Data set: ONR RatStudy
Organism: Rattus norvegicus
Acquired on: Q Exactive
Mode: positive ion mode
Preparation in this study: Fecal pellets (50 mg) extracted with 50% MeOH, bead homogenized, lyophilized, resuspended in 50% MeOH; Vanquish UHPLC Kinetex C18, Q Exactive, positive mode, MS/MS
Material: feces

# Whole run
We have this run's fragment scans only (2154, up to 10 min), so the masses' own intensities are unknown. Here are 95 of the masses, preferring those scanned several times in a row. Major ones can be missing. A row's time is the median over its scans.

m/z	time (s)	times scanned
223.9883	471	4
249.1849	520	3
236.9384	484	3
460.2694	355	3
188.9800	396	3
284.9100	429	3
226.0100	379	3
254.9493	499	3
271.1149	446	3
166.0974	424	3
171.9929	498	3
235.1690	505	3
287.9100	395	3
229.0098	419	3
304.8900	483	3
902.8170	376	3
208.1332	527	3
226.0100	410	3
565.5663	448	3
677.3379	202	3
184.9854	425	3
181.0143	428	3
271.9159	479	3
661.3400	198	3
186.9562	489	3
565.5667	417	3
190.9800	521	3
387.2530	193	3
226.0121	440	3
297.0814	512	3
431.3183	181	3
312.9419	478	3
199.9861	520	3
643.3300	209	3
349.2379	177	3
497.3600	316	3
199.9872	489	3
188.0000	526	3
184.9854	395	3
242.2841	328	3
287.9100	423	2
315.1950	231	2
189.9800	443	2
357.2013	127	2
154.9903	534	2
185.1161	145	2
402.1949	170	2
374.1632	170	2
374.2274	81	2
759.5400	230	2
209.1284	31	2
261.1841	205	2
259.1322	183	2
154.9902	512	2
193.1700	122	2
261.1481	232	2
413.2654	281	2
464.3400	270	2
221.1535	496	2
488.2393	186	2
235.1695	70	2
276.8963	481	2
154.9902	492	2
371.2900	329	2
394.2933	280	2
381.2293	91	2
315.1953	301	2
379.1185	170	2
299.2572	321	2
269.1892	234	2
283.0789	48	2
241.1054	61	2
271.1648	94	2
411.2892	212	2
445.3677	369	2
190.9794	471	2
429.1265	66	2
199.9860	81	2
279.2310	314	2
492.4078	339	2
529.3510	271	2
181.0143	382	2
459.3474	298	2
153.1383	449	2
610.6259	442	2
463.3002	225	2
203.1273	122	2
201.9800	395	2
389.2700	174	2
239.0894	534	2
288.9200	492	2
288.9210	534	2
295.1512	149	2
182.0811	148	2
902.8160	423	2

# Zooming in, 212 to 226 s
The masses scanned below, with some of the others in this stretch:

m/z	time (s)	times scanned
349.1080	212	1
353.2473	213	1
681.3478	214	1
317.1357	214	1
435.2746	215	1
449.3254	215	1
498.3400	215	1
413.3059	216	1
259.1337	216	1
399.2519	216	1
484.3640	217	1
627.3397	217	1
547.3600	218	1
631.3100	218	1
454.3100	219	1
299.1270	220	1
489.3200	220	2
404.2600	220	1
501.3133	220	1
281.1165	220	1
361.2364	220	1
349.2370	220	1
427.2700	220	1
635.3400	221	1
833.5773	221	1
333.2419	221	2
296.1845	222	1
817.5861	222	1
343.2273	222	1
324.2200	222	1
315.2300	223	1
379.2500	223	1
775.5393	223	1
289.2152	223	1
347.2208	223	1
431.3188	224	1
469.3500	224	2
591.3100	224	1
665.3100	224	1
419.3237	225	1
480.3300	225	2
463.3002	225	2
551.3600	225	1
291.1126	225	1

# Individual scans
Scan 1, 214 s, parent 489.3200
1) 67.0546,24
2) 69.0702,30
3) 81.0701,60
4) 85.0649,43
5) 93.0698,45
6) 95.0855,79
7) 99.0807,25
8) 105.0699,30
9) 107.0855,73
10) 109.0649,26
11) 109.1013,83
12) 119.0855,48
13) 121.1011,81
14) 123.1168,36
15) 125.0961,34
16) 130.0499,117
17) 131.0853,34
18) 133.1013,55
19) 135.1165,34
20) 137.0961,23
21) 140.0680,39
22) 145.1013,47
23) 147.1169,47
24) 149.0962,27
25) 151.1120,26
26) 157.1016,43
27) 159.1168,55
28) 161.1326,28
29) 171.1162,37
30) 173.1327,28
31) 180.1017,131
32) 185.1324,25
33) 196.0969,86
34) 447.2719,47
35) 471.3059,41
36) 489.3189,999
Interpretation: Ion C27H46NaO6+, likely [M+Na]+ of C27H46O6; structure open.
Fragment ions:
  67.0546: C5H7+
  69.0702: C5H9+
  81.0701: C6H9+
  85.0649: C5H9O+
  93.0698: C7H9+
  95.0855: C7H11+
  99.0807: C6H11O+
  105.0699: C8H9+
  107.0855: C8H11+
  109.0649: C7H9O+
  109.1013: C8H13+
  119.0855: C9H11+
  123.1168: C9H15+
  125.0961: C8H13O+
  131.0853: C10H11+
  135.1165: C10H15+
  137.0961: C9H13O+
  145.1013: C11H13+
  147.1169: C11H15+
  149.0962: C10H13O+
  151.1120: C10H15O+
  157.1016: C12H13+
  159.1168: C12H15+
  161.1326: C12H17+
  171.1162: C13H15+
  173.1327: C13H17+
  185.1324: C14H17+
  447.2719: C24H40NaO6+ (C3H6 lost)
  471.3059: C27H44NaO5+ (H2O lost)
  489.3189: C27H46NaO6+ precursor

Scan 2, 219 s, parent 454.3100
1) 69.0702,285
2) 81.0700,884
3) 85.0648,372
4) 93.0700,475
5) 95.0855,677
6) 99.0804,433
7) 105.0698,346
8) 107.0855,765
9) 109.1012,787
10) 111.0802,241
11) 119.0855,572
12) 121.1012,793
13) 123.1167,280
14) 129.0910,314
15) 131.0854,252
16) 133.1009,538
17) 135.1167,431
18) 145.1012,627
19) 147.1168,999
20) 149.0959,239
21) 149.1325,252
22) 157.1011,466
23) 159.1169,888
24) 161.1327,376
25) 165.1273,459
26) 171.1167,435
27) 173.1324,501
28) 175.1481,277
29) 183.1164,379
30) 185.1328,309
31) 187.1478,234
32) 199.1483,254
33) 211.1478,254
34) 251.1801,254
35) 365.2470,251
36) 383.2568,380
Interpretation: Tentative formulas, best first: C32H40NO+, score 0.66. Top candidate: [M+H]+ of C32H39NO. Assuming C32H40NO+: assigned product ions: 251.1801 C19H23+, 211.1478 C16H19+, 199.1483 C15H19+, 187.1478 C14H19+, 185.1328 C14H17+, 183.1164 C14H15+, 175.1481 C13H19+, 173.1324 C13H17+, 171.1167 C13H15+, 165.1273 C11H17O+, 161.1327 C12H17+, 159.1169 C12H15+, 157.1011 C12H13+, 149.1325 C11H17+, 149.0959 C10H13O+, 147.1168 C11H15+, 145.1012 C11H13+, 135.1167 C10H15+, 131.0854 C10H11+, 123.1167 C9H15+, 119.0855 C9H11+, 111.0802 C7H11O+, 109.1012 C8H13+, 107.0855 C8H11+, 105.0698 C8H9+, 99.0804 C6H11O+, 95.0855 C7H11+, 93.0700 C7H9+, 85.0648 C5H9O+, 81.0700 C6H9+, 69.0702 C5H9+.

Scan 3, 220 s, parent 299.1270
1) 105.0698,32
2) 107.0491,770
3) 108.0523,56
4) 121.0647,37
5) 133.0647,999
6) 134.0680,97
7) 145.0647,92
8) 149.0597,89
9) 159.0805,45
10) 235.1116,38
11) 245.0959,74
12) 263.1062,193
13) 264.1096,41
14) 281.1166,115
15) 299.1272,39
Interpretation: [M+H]+ of Enterolactone (C18H18O4); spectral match. O=C1OCC(Cc2cccc(O)c2)C1Cc1cccc(O)c1. Compound class: Lignans, neolignans and related compounds > Furanoid lignans.
Fragment ions:
  105.0698: C8H9+
  107.0491: C7H7O+
  121.0647: C8H9O+
  133.0647: C9H9O+
  145.0647: C10H9O+
  149.0597: C9H9O2+
  159.0805: C11H11O+
  235.1116: C17H15O+ (CH2O2 + H2O lost)
  245.0959: C18H13O+ (3 H2O lost)
  263.1062: C18H15O2+ (2 H2O lost)
  281.1166: C18H17O3+ (H2O lost)
  299.1272: C18H19O4+ precursor

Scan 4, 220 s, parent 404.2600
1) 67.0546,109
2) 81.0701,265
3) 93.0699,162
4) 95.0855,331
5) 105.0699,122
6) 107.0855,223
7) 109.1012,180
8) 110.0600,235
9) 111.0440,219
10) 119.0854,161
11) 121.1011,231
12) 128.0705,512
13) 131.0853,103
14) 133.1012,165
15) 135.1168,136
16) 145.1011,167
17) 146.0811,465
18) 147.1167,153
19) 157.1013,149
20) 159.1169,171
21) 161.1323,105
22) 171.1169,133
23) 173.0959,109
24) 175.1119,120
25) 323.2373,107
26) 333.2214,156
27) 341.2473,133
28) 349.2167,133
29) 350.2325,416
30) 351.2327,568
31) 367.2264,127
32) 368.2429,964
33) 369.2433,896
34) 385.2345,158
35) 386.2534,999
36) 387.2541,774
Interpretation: By mass alone: 171.1169 C13H15+, 161.1323 C12H17+, 159.1169 C12H15+, 157.1013 C12H13+, 147.1167 C11H15+, 146.0811 C6H12NO3+, 145.1011 C11H13+, 135.1168 C10H15+, 131.0853 C10H11+, 119.0854 C9H11+, 109.1012 C8H13+, 107.0855 C8H11+, 105.0699 C8H9+, 95.0855 C7H11+, 93.0699 C7H9+, 81.0701 C6H9+, 67.0546 C5H7+.

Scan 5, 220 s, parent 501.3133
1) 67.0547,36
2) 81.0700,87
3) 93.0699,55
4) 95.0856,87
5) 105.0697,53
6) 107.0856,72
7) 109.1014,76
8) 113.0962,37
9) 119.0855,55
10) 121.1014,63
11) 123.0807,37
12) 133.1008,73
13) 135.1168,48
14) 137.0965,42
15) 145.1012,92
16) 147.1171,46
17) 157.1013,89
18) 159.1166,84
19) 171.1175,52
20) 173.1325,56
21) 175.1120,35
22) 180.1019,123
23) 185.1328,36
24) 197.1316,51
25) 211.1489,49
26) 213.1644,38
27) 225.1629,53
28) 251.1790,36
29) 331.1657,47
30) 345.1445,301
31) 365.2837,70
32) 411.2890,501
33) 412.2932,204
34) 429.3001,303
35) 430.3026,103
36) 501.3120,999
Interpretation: By mass alone: 173.1325 C13H17+, 171.1175 C13H15+, 159.1166 C12H15+, 157.1013 C12H13+, 147.1171 C11H15+, 145.1012 C11H13+, 137.0965 C9H13O+, 135.1168 C10H15+, 123.0807 C8H11O+, 119.0855 C9H11+, 113.0962 C7H13O+, 109.1014 C8H13+, 107.0856 C8H11+, 105.0697 C8H9+, 95.0856 C7H11+, 93.0699 C7H9+, 81.0700 C6H9+, 67.0547 C5H7+.

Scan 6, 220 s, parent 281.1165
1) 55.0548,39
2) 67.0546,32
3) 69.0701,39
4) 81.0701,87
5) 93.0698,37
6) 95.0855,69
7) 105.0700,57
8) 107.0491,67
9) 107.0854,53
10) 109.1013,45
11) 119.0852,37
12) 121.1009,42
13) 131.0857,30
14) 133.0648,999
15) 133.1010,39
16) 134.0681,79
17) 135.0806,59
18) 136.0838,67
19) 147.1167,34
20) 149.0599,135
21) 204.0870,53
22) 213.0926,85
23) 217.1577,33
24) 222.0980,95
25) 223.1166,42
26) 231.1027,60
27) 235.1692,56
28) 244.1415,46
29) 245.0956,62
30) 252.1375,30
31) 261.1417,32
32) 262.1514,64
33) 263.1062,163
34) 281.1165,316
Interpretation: Appears at about the same time as scan 3, and the two masses fit one molecule, C18H18O4, as [M+H]+ there and [M+H-H2O]+ here. That would make the ion C18H17O3+.
Fragment ions:
  81.0701: C6H9+
  95.0855: C7H11+
  105.0700: C8H9+
  107.0491: C7H7O+
  107.0854: C8H11+
  133.0648: C9H9O+
  135.0806: C9H11O+
  149.0599: C9H9O2+
  231.1027: C14H15O3+ (C4H2 lost)
  245.0956: C18H13O+ (2 H2O lost)
  263.1062: C18H15O2+ (H2O lost)
  281.1165: C18H17O3+ precursor

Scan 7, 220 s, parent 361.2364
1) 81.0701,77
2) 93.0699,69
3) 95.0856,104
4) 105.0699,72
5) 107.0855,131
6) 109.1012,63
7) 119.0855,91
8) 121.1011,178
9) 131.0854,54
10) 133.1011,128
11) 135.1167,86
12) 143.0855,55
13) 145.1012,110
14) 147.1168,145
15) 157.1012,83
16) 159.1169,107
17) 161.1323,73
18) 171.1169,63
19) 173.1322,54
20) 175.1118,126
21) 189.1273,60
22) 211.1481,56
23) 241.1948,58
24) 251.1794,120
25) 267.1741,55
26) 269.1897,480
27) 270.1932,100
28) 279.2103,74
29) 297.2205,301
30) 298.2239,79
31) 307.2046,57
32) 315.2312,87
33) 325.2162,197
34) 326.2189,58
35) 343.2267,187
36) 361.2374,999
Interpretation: The ion is C22H33O4+. Likely class: Steroids and steroid derivatives.
Fragment ions:
  81.0701: C6H9+
  93.0699: C7H9+
  95.0856: C7H11+
  105.0699: C8H9+
  107.0855: C8H11+
  109.1012: C8H13+
  119.0855: C9H11+
  131.0854: C10H11+
  135.1167: C10H15+
  143.0855: C11H11+
  145.1012: C11H13+
  147.1168: C11H15+
  157.1012: C12H13+
  159.1169: C12H15+
  161.1323: C12H17+
  171.1169: C13H15+
  173.1322: C13H17+
  175.1118: C12H15O+
  189.1273: C13H17O+
  211.1481: C16H19+
  241.1948: C18H25+
  251.1794: C19H23+
  267.1741: C19H23O+
  269.1897: C19H25O+ (C3H8O3 lost)
  279.2103: C21H27+
  297.2205: C21H29O+ (CH2O2 + H2O lost)
  307.2046: C22H27O+ (3 H2O lost)
  315.2312: C21H31O2+ (CH2O2 lost)
  325.2162: C22H29O2+ (2 H2O lost)
  343.2267: C22H31O3+ (H2O lost)
  361.2374: C22H33O4+ precursor

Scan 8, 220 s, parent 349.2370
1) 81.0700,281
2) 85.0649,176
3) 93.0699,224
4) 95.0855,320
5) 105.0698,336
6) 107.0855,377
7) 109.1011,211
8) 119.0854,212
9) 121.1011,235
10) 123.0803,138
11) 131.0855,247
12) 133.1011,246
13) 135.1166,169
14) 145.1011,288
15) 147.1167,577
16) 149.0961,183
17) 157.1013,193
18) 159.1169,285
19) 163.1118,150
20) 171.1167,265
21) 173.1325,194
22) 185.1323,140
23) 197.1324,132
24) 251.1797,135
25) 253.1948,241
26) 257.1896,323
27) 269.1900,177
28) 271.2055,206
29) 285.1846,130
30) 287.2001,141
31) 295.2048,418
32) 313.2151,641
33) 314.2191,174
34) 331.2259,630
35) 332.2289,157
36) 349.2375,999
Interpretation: [M+H]+ of C21H32O4; a weak lead is Alfadolone, CC12CC(=O)C3C(CCC4CC(O)CCC43C)C1CCC2C(=O)CO or something close to it.
Fragment ions:
  81.0700: C6H9+
  85.0649: C5H9O+
  93.0699: C7H9+
  95.0855: C7H11+
  105.0698: C8H9+
  107.0855: C8H11+
  109.1011: C8H13+
  119.0854: C9H11+
  123.0803: C8H11O+
  131.0855: C10H11+
  135.1166: C10H15+
  145.1011: C11H13+
  147.1167: C11H15+
  149.0961: C10H13O+
  157.1013: C12H13+
  159.1169: C12H15+
  163.1118: C11H15O+
  171.1167: C13H15+
  173.1325: C13H17+
  185.1323: C14H17+
  251.1797: C19H23+
  253.1948: C19H25+
  257.1896: C18H25O+ (C3H8O3 lost)
  269.1900: C19H25O+
  271.2055: C19H27O+ (C2H6O3 lost)
  285.1846: C19H25O2+
  287.2001: C19H27O2+ (C2H6O2 lost)
  295.2048: C21H27O+ (3 H2O lost)
  313.2151: C21H29O2+ (2 H2O lost)
  331.2259: C21H31O3+ (H2O lost)
  349.2375: C21H33O4+ precursor
Candidates for C21H32O4 [M+H]+, with the chance of each:
  Alfadolone, CC12CC(=O)C3C(CCC4CC(O)CCC43C)C1CCC2C(=O)CO: 46%
  CC(=O)C1(O)CCC2C3CCC4CC(O)CCC4(C)C3C(=O)CC21C: 20%
  CC(=O)C1CCC2C3CCC4CC(O)C(O)CC4(C)C3C(=O)CC12C: 7%
  other: 27%

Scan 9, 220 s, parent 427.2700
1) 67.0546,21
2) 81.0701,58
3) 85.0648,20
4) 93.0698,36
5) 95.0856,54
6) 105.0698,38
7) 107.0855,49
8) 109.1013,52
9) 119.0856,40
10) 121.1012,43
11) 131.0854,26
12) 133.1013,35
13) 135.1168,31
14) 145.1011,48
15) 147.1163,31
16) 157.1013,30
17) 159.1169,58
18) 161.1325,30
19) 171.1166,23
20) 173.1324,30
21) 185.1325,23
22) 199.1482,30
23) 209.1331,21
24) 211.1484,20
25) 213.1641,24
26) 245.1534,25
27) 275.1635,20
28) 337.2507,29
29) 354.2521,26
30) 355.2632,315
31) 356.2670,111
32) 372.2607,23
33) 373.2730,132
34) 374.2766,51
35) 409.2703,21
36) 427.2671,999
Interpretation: By mass alone: 173.1324 C13H17+, 171.1166 C13H15+, 161.1325 C12H17+, 159.1169 C12H15+, 157.1013 C12H13+, 147.1163 C11H15+, 145.1011 C11H13+, 135.1168 C10H15+, 131.0854 C10H11+, 119.0856 C9H11+, 109.1013 C8H13+, 107.0855 C8H11+, 105.0698 C8H9+, 95.0856 C7H11+, 93.0698 C7H9+, 81.0701 C6H9+, 67.0546 C5H7+.

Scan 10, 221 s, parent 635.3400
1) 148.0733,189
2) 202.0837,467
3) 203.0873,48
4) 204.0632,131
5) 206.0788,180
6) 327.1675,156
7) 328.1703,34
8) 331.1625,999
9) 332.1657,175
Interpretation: Tentative composition C33H48N4NaO7+. Another ion of the same compound would help confirm this.
Fragment ions:
  148.0733: C7H11NNaO+
  202.0837: C10H13NNaO2+
  204.0632: C9H11NNaO3+
  206.0788: C9H13NNaO3+

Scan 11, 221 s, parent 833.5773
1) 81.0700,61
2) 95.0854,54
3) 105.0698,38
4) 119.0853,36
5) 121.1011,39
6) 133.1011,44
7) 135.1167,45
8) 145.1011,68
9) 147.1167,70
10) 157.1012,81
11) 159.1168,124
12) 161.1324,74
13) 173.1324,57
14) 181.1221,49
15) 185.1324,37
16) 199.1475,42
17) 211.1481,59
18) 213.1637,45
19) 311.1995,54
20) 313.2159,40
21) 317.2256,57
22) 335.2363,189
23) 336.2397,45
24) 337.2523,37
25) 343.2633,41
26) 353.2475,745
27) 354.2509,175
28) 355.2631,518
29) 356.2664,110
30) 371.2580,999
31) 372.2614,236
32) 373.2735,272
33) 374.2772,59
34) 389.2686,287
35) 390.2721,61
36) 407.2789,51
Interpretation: By mass alone: 173.1324 C13H17+, 161.1324 C12H17+, 159.1168 C12H15+, 157.1012 C12H13+, 147.1167 C11H15+, 145.1011 C11H13+, 95.0854 C7H11+, 81.0700 C6H9+.

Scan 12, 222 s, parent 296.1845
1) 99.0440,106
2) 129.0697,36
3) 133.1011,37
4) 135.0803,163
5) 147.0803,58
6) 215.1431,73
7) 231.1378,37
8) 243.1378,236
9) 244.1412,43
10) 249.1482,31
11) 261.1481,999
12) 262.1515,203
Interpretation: Tentative composition C16H26NO4+.
Fragment ions:
  99.0440: C5H7O2+
  135.0803: C9H11O+
  147.0803: C10H11O+
  215.1431: C15H19O+
  243.1378: C16H19O2+ (2 H2O + NH3 lost)
  261.1481: C16H21O3+ (H2O + NH3 lost)

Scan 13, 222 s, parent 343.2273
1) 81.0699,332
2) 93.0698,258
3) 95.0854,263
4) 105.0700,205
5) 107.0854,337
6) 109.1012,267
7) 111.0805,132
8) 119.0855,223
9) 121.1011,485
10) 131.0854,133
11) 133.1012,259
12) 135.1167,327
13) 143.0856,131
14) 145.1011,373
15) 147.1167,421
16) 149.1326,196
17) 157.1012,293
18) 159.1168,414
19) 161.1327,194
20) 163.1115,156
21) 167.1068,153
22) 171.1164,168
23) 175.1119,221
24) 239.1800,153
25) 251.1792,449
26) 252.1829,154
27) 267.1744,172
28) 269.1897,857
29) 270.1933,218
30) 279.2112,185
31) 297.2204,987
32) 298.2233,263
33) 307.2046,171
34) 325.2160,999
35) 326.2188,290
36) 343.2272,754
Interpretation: The ion is C22H31O3+.
Fragment ions:
  81.0699: C6H9+
  93.0698: C7H9+
  95.0854: C7H11+
  105.0700: C8H9+
  107.0854: C8H11+
  109.1012: C8H13+
  111.0805: C7H11O+
  119.0855: C9H11+
  131.0854: C10H11+
  135.1167: C10H15+
  143.0856: C11H11+
  145.1011: C11H13+
  147.1167: C11H15+
  149.1326: C11H17+
  157.1012: C12H13+
  159.1168: C12H15+
  161.1327: C12H17+
  163.1115: C11H15O+
  167.1068: C10H15O2+
  171.1164: C13H15+
  175.1119: C12H15O+
  239.1800: C18H23+
  251.1792: C19H23+ (C3H8O3 lost)
  267.1744: C19H23O+ (C3H8O2 lost)
  269.1897: C19H25O+ (C3H6O2 lost)
  279.2112: C21H27+ (CH2O2 + H2O lost)
  297.2204: C21H29O+ (CH2O2 lost)
  307.2046: C22H27O+ (2 H2O lost)
  325.2160: C22H29O2+ (H2O lost)
  343.2272: C22H31O3+ precursor

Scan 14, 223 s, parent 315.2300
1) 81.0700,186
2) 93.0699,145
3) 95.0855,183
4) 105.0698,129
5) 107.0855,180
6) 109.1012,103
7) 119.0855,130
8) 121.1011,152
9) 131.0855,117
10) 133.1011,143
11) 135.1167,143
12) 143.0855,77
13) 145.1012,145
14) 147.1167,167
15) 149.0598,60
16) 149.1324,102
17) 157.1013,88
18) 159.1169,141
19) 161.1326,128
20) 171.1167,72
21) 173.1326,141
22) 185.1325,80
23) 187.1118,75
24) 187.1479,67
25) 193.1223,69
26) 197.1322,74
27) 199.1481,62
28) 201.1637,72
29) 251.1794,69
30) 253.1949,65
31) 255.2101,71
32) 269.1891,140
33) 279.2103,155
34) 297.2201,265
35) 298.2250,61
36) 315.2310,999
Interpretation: The ion is C21H31O2+.
Fragment ions:
  81.0700: C6H9+
  93.0699: C7H9+
  95.0855: C7H11+
  105.0698: C8H9+
  107.0855: C8H11+
  109.1012: C8H13+
  119.0855: C9H11+
  131.0855: C10H11+
  135.1167: C10H15+
  143.0855: C11H11+
  145.1012: C11H13+
  147.1167: C11H15+
  149.0598: C9H9O2+
  149.1324: C11H17+
  157.1013: C12H13+
  159.1169: C12H15+
  161.1326: C12H17+
  171.1167: C13H15+
  173.1326: C13H17+
  185.1325: C14H17+
  187.1118: C13H15O+
  187.1479: C14H19+
  193.1223: C12H17O2+
  197.1322: C15H17+
  199.1481: C15H19+
  201.1637: C15H21+
  251.1794: C19H23+
  253.1949: C19H25+ (C2H6O2 lost)
  255.2101: C19H27+ (C2H4O2 lost)
  269.1891: C19H25O+ (C2H6O lost)
  279.2103: C21H27+ (2 H2O lost)
  297.2201: C21H29O+ (H2O lost)
  315.2310: C21H31O2+ precursor

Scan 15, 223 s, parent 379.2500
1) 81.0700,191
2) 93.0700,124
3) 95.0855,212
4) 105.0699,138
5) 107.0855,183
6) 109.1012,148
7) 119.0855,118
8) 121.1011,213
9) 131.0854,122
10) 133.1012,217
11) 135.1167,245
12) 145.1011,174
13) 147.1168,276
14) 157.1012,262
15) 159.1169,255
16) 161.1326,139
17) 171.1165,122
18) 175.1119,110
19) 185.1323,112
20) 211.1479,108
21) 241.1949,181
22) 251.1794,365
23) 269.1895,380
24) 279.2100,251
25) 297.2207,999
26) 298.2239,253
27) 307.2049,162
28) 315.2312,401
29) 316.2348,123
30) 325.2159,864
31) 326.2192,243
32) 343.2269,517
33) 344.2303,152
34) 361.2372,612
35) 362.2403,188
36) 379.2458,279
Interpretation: Ion C22H35O5+, likely [M+H]+ of C22H34O5; structure open. Likely class: Steroids and steroid derivatives.
Fragment ions:
  81.0700: C6H9+
  93.0700: C7H9+
  95.0855: C7H11+
  105.0699: C8H9+
  107.0855: C8H11+
  109.1012: C8H13+
  119.0855: C9H11+
  131.0854: C10H11+
  135.1167: C10H15+
  145.1011: C11H13+
  147.1168: C11H15+
  157.1012: C12H13+
  159.1169: C12H15+
  161.1326: C12H17+
  171.1165: C13H15+
  175.1119: C12H15O+
  185.1323: C14H17+
  241.1949: C18H25+
  251.1794: C19H23+
  269.1895: C19H25O+
  279.2100: C21H27+
  297.2207: C21H29O+
  307.2049: C22H27O+
  315.2312: C21H31O2+ (CH2O2 + H2O lost)
  325.2159: C22H29O2+ (3 H2O lost)
  343.2269: C22H31O3+ (2 H2O lost)
  361.2372: C22H33O4+ (H2O lost)
  379.2458: C22H35O5+ precursor

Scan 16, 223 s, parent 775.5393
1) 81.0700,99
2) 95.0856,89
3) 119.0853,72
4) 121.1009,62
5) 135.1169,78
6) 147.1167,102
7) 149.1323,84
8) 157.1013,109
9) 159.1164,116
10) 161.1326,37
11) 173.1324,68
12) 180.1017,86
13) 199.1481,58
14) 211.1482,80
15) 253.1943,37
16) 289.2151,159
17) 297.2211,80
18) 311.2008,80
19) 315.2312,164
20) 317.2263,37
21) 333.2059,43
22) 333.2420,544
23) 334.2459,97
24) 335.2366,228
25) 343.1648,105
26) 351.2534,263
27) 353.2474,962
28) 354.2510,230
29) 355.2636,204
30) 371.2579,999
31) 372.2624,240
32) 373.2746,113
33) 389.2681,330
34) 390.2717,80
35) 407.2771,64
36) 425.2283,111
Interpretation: By mass alone: 173.1324 C13H17+, 159.1164 C12H15+, 157.1013 C12H13+, 149.1323 C11H17+, 147.1167 C11H15+, 135.1169 C10H15+, 119.0853 C9H11+, 95.0856 C7H11+, 81.0700 C6H9+.

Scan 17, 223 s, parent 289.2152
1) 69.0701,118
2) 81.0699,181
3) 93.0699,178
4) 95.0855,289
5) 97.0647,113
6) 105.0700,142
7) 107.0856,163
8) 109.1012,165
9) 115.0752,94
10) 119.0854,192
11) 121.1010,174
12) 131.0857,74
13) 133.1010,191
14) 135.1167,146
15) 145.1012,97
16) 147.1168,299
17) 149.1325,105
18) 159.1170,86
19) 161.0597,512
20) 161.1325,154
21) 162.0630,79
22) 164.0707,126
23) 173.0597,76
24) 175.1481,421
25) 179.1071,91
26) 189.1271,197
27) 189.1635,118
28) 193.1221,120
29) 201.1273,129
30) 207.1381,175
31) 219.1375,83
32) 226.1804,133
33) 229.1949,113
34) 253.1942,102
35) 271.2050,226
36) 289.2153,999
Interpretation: The ion is C19H29O2+.
Fragment ions:
  69.0701: C5H9+
  81.0699: C6H9+
  93.0699: C7H9+
  95.0855: C7H11+
  97.0647: C6H9O+
  105.0700: C8H9+
  107.0856: C8H11+
  109.1012: C8H13+
  115.0752: C6H11O2+
  119.0854: C9H11+
  131.0857: C10H11+
  135.1167: C10H15+
  145.1012: C11H13+
  147.1168: C11H15+
  149.1325: C11H17+
  159.1170: C12H15+
  161.0597: C10H9O2+
  161.1325: C12H17+
  175.1481: C13H19+
  179.1071: C11H15O2+
  189.1271: C13H17O+
  189.1635: C14H21+
  193.1221: C12H17O2+ (C7H12 lost)
  201.1273: C14H17O+ (C5H12O lost)
  207.1381: C13H19O2+ (C6H10 lost)
  219.1375: C14H19O2+ (C5H10 lost)
  229.1949: C17H25+ (C2H4O2 lost)
  253.1942: C19H25+ (2 H2O lost)
  271.2050: C19H27O+ (H2O lost)
  289.2153: C19H29O2+ precursor

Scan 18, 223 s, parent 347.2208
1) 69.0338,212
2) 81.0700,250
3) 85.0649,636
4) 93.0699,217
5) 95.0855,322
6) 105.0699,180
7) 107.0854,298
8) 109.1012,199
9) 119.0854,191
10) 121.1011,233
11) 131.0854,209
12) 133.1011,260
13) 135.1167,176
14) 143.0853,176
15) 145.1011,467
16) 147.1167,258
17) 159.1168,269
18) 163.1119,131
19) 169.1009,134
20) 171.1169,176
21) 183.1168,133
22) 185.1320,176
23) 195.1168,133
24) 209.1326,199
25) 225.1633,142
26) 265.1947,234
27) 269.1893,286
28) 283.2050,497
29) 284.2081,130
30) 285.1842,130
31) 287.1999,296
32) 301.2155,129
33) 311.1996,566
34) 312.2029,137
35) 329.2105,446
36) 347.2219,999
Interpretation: Ion C21H31O4+, likely [M+H]+ of C21H30O4; structure open.
Fragment ions:
  69.0338: C4H5O+
  81.0700: C6H9+
  85.0649: C5H9O+
  93.0699: C7H9+
  95.0855: C7H11+
  105.0699: C8H9+
  107.0854: C8H11+
  109.1012: C8H13+
  119.0854: C9H11+
  131.0854: C10H11+
  135.1167: C10H15+
  143.0853: C11H11+
  145.1011: C11H13+
  147.1167: C11H15+
  159.1168: C12H15+
  163.1119: C11H15O+
  169.1009: C13H13+
  171.1169: C13H15+
  183.1168: C14H15+
  185.1320: C14H17+
  225.1633: C17H21+
  265.1947: C20H25+
  269.1893: C19H25O+ (C2H6O3 lost)
  283.2050: C20H27O+ (CH2O2 + H2O lost)
  285.1842: C19H25O2+ (C2H6O2 lost)
  287.1999: C19H27O2+ (C2H4O2 lost)
  301.2155: C20H29O2+ (CH2O2 lost)
  311.1996: C21H27O2+ (2 H2O lost)
  329.2105: C21H29O3+ (H2O lost)
  347.2219: C21H31O4+ precursor

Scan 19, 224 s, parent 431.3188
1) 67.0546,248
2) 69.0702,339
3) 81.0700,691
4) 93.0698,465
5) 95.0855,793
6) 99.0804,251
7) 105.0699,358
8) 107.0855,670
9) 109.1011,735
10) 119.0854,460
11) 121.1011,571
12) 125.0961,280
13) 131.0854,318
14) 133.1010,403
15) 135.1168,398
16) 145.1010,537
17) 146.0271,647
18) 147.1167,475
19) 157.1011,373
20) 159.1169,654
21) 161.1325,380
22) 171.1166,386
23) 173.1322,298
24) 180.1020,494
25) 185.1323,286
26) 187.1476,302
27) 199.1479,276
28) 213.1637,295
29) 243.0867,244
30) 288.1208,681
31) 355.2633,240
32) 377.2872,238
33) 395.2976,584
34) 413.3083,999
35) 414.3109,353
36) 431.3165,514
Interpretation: The ion is C27H43O4+. Likely class: Steroids and steroid derivatives.
Fragment ions:
  67.0546: C5H7+
  69.0702: C5H9+
  81.0700: C6H9+
  93.0698: C7H9+
  95.0855: C7H11+
  99.0804: C6H11O+
  105.0699: C8H9+
  107.0855: C8H11+
  109.1011: C8H13+
  119.0854: C9H11+
  125.0961: C8H13O+
  131.0854: C10H11+
  135.1168: C10H15+
  145.1010: C11H13+
  147.1167: C11H15+
  157.1011: C12H13+
  159.1169: C12H15+
  161.1325: C12H17+
  171.1166: C13H15+
  173.1322: C13H17+
  185.1323: C14H17+
  187.1476: C14H19+
  199.1479: C15H19+
  213.1637: C16H21+
  355.2633: C24H35O2+ (C3H8O2 lost)
  431.3165: C27H43O4+ precursor

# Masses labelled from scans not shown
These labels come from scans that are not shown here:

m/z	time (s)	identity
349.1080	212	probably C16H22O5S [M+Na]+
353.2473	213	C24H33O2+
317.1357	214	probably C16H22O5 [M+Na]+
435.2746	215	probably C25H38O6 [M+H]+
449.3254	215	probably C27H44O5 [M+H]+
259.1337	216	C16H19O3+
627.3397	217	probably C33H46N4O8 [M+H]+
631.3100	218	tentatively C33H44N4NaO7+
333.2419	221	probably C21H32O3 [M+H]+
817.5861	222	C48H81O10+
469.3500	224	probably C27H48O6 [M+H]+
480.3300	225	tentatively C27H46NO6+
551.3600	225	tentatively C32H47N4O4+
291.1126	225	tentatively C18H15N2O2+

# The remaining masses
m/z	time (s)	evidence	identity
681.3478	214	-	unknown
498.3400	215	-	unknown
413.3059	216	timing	probably [M+H-2H2O]+ of the molecule that gives 449.3254 (C27H44O5)
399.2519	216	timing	probably [M+H-2H2O]+ of the molecule that gives 435.2746 (C25H38O6)
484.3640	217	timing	probably [M+NH4]+ of the molecule that gives 489.3200 (C27H46O6)
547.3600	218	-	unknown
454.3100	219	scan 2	unknown
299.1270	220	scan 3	putatively Enterolactone, C18H18O4 [M+H]+
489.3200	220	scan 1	probably C27H46O6 [M+Na]+
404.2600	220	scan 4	unknown
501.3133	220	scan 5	unknown
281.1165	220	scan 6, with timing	probably [M+H-H2O]+ of the molecule that gives 299.1270 (putatively Enterolactone)
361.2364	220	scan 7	C22H33O4+
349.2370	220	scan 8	tentatively Alfadolone or an isomer, C21H32O4 [M+H]+
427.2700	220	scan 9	unknown
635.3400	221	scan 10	tentatively C33H48N4NaO7+
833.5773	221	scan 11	unknown
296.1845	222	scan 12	tentatively C16H26NO4+
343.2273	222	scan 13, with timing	probably [M+H-2H2O]+ of the molecule that gives 379.2500 (C22H34O5)
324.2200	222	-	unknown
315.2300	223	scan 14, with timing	probably [M+H-H2O]+ of the molecule that gives 333.2419 (C21H32O3)
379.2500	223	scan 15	probably C22H34O5 [M+H]+
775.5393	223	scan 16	unknown
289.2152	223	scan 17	C19H29O2+
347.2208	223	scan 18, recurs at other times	probably C21H30O4 [M+H]+ (perhaps background, or a peak's tail)
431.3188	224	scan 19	C27H43O4+
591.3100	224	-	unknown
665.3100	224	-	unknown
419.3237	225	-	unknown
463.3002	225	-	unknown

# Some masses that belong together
- At 215 s, 2 masses probably come from one molecule, C25H38O6: 435.2746 [M+H]+ and 399.2519 [M+H-2H2O]+.
- At 215 s, 2 masses probably come from one molecule, C27H44O5: 449.3254 [M+H]+ and 413.3059 [M+H-2H2O]+.
- At 220 s, 2 masses probably come from one molecule, putatively Enterolactone (C18H18O4): 299.1270 [M+H]+ and 281.1165 [M+H-H2O]+.
- At 220 s, 2 masses probably come from one molecule, C27H46O6: 489.3200 [M+Na]+ and 484.3640 [M+NH4]+.
- At 221 s, 2 masses probably come from one molecule, C21H32O3: 333.2419 [M+H]+ and 315.2300 [M+H-H2O]+.
- At 223 s, 2 masses probably come from one molecule, C22H34O5: 379.2500 [M+H]+ and 343.2273 [M+H-2H2O]+.